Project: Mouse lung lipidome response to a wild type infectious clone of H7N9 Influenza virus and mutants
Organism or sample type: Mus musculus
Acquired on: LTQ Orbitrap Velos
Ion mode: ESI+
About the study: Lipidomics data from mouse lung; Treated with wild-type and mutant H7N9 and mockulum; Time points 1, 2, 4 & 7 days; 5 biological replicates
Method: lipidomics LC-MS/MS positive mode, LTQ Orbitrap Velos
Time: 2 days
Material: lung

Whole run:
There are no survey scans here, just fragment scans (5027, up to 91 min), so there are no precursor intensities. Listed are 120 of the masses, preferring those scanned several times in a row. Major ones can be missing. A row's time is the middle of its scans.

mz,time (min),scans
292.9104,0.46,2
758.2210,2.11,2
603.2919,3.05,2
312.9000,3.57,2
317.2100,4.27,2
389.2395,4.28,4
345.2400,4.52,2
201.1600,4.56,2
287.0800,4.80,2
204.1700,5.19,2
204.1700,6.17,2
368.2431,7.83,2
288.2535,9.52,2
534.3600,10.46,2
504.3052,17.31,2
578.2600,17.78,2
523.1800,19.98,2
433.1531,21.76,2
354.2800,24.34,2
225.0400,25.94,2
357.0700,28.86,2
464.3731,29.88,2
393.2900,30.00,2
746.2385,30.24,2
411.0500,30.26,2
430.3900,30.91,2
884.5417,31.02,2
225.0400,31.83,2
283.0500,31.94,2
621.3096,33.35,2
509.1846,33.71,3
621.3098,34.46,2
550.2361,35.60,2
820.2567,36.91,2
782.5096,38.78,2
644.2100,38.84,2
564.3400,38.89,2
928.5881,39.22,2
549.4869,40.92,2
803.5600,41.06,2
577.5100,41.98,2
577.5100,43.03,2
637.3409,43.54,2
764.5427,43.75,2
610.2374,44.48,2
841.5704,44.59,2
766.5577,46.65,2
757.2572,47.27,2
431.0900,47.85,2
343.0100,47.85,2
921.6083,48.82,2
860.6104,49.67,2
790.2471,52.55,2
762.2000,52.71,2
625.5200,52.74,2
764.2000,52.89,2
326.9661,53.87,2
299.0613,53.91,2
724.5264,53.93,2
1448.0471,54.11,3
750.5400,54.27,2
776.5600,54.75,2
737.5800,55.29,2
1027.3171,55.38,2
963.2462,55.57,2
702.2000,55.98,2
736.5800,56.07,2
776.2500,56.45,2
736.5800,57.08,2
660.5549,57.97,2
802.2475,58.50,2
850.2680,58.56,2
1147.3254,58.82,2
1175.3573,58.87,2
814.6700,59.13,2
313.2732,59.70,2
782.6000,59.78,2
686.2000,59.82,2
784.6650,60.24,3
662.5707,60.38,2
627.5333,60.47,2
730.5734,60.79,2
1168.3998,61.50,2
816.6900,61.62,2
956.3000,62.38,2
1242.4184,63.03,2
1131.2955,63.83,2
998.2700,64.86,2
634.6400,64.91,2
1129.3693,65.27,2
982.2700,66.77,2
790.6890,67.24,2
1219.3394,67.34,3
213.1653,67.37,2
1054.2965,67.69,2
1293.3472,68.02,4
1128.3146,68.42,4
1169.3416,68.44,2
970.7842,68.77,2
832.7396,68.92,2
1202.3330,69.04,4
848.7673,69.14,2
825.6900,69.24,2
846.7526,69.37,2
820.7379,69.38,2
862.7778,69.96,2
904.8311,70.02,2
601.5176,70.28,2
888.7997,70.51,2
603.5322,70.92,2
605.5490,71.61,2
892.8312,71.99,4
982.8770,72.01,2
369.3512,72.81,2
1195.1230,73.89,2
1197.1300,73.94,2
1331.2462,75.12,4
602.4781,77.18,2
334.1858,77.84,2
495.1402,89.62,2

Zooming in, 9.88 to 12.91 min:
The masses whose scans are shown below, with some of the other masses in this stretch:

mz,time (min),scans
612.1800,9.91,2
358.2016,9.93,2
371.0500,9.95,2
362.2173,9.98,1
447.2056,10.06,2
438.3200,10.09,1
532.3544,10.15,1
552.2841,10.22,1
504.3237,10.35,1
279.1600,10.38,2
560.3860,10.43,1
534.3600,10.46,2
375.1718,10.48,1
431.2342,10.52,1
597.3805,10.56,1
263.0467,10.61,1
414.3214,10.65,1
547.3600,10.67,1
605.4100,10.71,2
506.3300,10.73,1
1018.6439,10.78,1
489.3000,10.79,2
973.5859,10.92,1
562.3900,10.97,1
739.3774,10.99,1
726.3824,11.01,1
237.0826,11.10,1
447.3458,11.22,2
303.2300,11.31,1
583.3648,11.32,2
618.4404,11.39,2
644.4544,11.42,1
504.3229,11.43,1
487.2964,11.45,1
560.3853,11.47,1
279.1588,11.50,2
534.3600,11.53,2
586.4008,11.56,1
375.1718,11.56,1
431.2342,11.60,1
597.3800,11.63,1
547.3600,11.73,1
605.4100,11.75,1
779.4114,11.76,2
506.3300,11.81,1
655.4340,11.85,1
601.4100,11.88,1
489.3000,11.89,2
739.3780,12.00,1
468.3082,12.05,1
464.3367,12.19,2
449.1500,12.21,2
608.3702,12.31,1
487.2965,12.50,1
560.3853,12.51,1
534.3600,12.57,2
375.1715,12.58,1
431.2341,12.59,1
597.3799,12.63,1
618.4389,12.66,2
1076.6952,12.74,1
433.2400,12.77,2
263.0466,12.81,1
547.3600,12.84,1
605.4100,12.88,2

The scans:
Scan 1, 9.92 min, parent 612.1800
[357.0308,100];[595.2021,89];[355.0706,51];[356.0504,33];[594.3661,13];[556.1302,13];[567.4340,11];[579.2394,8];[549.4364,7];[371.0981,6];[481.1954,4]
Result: Likely siloxane background ion. A better scan would help confirm this. Estimated probability 0.93.

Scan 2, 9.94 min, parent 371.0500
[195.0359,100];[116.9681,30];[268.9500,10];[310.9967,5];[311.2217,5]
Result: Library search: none. Ranked ion formulas (unconfirmed): C15H13F2N2O5S+, score 0.08.

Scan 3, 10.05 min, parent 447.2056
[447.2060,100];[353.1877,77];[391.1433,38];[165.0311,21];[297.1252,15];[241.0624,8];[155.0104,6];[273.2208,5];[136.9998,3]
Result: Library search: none. Ranked ion formulas (unconfirmed): C21H37O6P2+, score 0.13. Precursor loses C4H8 to 391.1433.

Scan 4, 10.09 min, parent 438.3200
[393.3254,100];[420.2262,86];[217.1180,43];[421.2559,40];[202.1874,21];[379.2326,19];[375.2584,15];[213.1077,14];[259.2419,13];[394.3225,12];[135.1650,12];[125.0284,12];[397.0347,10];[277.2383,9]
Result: Tentative composition C25H44NO5+. A better scan would help confirm this.

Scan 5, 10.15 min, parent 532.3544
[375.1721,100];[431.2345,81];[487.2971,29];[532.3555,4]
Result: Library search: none. Ranked ion formulas (unconfirmed): C31H51NO4P+, score 0.37. Precursor loses C2H7N to 487.2971.

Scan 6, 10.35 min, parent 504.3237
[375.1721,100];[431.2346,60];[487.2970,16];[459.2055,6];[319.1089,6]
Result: Tentative composition C29H47NO4P+. Estimated probability 0.59.
Possible structures for C29H43O4P [M+NH4]+ (probability):
  CC(C)(C)c1cc2c(c(C(C)(C)C)c1)OP(=O)(O)Oc1c(cc(C(C)(C)C)cc1C(C)(C)C)C2 (0.39)
  something else (0.61)
Peak assignments:
  487.2970: C29H44O4P+ (loss of NH3)
  431.2346: C25H36O4P+ (loss of C4H11N)
  375.1721: C21H28O4P+
  319.1089: C17H20O4P+

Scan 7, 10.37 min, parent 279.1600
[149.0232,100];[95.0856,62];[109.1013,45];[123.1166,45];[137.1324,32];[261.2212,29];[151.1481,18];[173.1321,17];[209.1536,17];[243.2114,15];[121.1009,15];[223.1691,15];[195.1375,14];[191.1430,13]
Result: Ion C16H23O4+, likely [M+H]+ of C16H22O4; structure open. Estimated probability 0.96. Likely class: Benzene and substituted derivatives.
Peak assignments:
  223.1691: C14H23O2+ (loss of C2O2)
  209.1536: C13H21O2+ (loss of C3H2O2)
  195.1375: C12H19O2+ (loss of C4H4O2)
  191.1430: C13H19O+ (loss of C3H4O3)
  173.1321: C13H17+
  151.1481: C11H19+
  149.0232: C8H5O3+
  137.1324: C10H17+
  123.1166: C9H15+
  121.1009: C9H13+
  109.1013: C8H13+
  95.0856: C7H11+

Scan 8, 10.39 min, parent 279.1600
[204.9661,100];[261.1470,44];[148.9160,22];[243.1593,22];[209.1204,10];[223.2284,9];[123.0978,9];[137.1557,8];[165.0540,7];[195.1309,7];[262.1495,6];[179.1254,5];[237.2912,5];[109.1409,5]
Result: Ion formula C16H23O4+; adduct and structure open. A better scan would help confirm this. Much of the strong signal is not assigned to this ion.

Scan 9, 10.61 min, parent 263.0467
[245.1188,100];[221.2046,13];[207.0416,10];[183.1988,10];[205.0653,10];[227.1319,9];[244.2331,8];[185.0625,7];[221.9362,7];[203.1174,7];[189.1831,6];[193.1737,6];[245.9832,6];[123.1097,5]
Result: Tentative composition C13H12O4P+. A better scan would help confirm this. Much of the strong signal is not assigned to this ion.

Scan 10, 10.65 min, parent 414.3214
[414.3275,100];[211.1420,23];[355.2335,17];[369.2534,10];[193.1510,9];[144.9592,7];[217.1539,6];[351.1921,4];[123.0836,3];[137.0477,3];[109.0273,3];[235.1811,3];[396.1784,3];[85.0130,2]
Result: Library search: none. Formula: undetermined.

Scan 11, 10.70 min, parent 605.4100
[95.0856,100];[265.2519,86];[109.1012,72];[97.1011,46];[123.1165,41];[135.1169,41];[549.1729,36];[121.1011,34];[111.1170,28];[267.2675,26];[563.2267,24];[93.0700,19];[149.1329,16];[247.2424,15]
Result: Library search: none. Formula: undetermined. By mass alone: 149.1329 C11H17+, 135.1169 C10H15+, 123.1165 C9H15+, 121.1011 C9H13+, 111.1170 C8H15+, 109.1012 C8H13+, 97.1011 C7H13+, 95.0856 C7H11+, 93.0700 C7H9+.

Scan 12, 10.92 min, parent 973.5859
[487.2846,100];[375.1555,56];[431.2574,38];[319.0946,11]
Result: Tentative composition C58H87O8P2+. Another ion of the same compound would help confirm this. Estimated probability 0.68.
Peak assignments:
  487.2846: C32H39O4+

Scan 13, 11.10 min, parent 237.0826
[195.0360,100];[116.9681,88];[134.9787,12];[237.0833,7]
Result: Likely inorganic or metal-containing ion. Estimated probability 0.93.

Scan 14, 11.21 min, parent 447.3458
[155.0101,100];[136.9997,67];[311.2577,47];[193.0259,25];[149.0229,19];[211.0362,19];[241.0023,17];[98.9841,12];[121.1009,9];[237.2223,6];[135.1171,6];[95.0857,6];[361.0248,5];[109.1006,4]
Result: Tentative composition C28H47O4+. A better scan would help confirm this. Much of the strong signal is not assigned to this ion.

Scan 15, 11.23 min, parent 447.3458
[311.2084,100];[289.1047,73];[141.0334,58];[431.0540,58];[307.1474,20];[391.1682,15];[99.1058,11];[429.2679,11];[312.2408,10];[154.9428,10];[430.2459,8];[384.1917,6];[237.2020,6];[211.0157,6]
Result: Tentative composition C28H47O4+. A better scan would help confirm this. Much of the strong signal is not assigned to this ion.

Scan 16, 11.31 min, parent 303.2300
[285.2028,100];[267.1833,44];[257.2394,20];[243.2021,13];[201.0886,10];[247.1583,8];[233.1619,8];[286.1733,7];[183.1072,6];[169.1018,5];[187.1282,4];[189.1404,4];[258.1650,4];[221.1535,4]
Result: Tentative composition C20H31O2+. A better scan would help confirm this. Much of the strong signal is not assigned to this ion.

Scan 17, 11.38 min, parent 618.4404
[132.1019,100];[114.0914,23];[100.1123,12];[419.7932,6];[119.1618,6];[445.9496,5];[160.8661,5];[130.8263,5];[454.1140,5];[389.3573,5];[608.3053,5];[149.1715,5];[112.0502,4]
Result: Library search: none. Formula: undetermined. By mass alone: 132.1019 C6H14NO2+, 114.0914 C6H12NO+, 100.1123 C6H14N+.

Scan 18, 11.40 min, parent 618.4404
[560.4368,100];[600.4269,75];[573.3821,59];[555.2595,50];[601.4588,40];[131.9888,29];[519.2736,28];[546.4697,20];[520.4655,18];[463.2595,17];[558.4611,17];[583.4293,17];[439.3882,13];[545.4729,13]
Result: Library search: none. Formula: undetermined. Precursor loses C2H7N to 573.3821, H3PO4 to 520.4655.

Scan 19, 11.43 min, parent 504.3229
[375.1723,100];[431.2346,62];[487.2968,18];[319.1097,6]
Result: Tentative composition C29H47NO4P+. Estimated probability 0.59.
Possible structures for C29H43O4P [M+NH4]+ (probability):
  CC(C)(C)c1cc2c(c(C(C)(C)C)c1)OP(=O)(O)Oc1c(cc(C(C)(C)C)cc1C(C)(C)C)C2 (0.39)
  something else (0.61)
Peak assignments:
  487.2968: C29H44O4P+ (loss of NH3)
  431.2346: C25H36O4P+ (loss of C4H11N)
  375.1723: C21H28O4P+
  319.1097: C17H20O4P+

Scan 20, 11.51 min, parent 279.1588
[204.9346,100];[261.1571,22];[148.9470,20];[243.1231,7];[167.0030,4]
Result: Ion formula C16H23O4+; adduct and structure open. A better scan would help confirm this. Much of the strong signal is not assigned to this ion.

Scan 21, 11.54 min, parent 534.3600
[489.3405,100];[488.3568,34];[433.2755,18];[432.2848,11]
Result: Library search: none. Ranked ion formulas (unconfirmed): C31H52NO4S+, score 0.48; C25H53NNaO9+, score 0.37. Precursor loses CH3NO to 489.3405, CH2O2 to 488.3568.

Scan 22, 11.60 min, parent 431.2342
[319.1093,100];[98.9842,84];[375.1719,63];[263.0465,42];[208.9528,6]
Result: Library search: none. Ranked ion formulas (unconfirmed): C25H36O4P+, score 0.35. Precursor loses C4H8 to 375.1719.

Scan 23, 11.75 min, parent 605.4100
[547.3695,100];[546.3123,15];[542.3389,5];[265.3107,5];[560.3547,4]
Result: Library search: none. Ranked ion formulas (unconfirmed): C32H58N2NaO7+, score 0.09.

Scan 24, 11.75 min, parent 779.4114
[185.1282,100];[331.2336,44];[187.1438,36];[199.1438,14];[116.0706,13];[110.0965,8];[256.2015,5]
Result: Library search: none. Formula: undetermined. By mass alone: 116.0706 C5H10NO2+, 110.0965 C7H12N+.

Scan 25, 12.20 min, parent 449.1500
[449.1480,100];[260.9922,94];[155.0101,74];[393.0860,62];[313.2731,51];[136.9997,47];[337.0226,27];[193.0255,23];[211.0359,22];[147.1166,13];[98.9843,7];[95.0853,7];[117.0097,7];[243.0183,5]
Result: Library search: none. Formula: undetermined. By mass alone: 147.1166 C11H15+, 95.0853 C7H11+.

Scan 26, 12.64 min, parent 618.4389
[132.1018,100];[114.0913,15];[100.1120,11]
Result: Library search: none. Formula: undetermined. By mass alone: 132.1018 C6H14NO2+, 114.0913 C6H12NO+, 100.1120 C6H14N+.

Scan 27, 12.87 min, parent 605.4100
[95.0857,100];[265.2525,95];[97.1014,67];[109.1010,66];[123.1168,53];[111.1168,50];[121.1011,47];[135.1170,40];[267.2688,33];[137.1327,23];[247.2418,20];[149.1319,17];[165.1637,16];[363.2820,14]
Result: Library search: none. Ranked ion formulas (unconfirmed): C40H58ClO2+, score 0.10. By mass alone: 165.1637 C12H21+, 149.1319 C11H17+, 137.1327 C10H17+, 135.1170 C10H15+, 123.1168 C9H15+, 121.1011 C9H13+, 111.1168 C8H15+, 109.1010 C8H13+, 97.1014 C7H13+, 95.0857 C7H11+.

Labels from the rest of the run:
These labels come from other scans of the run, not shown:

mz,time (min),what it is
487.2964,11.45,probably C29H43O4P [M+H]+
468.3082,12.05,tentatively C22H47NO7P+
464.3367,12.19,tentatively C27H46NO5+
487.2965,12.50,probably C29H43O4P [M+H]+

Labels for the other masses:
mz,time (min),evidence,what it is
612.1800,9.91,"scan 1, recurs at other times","probably a siloxane background ion (perhaps background, or a peak's tail)"
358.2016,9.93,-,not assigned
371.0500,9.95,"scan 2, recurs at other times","not assigned (perhaps background, or a peak's tail)"
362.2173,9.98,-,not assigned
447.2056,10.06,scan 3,not assigned
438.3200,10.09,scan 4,tentatively C25H44NO5+
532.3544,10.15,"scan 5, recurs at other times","not assigned (perhaps background, or a peak's tail)"
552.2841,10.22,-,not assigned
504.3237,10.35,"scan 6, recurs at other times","tentatively C29H47NO4P+ (perhaps background, or a peak's tail)"
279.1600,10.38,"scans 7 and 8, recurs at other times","probably C16H22O4 [M+H]+ (perhaps background, or a peak's tail)"
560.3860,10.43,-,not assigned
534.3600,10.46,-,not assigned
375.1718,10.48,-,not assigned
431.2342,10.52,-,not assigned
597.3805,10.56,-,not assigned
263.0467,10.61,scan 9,tentatively C13H12O4P+ (the spectrum may be mixed)
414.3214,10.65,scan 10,not assigned
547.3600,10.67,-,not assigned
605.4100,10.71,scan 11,not assigned
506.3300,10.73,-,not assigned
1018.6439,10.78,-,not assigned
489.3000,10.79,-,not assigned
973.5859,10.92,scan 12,tentatively C58H87O8P2+
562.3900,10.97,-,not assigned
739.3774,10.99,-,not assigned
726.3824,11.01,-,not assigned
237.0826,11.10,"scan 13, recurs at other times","probably an inorganic or metal-containing ion (perhaps background, or a peak's tail)"
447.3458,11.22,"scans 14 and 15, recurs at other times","tentatively C28H47O4+ (the spectrum may be mixed) (perhaps background, or a peak's tail)"
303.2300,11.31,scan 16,tentatively C20H31O2+ (the spectrum may be mixed)
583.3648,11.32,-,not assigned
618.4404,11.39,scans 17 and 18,not assigned
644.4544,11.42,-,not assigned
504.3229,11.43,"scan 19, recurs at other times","tentatively C29H47NO4P+ (perhaps background, or a peak's tail)"
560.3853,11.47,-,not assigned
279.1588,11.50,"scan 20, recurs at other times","probably C16H23O4+ (the spectrum may be mixed) (perhaps background, or a peak's tail)"
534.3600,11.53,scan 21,not assigned
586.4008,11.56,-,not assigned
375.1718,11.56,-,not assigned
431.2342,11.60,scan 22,not assigned
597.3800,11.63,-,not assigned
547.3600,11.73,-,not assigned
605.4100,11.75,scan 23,not assigned
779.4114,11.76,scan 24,not assigned
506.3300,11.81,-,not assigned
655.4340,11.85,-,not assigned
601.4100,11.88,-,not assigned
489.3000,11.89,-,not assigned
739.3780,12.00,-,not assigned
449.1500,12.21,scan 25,not assigned
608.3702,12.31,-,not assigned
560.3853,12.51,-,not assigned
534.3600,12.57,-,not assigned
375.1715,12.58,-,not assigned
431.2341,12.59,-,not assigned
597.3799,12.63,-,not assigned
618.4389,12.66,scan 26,not assigned
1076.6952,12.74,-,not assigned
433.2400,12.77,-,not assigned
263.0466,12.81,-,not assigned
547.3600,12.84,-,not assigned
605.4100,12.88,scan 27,not assigned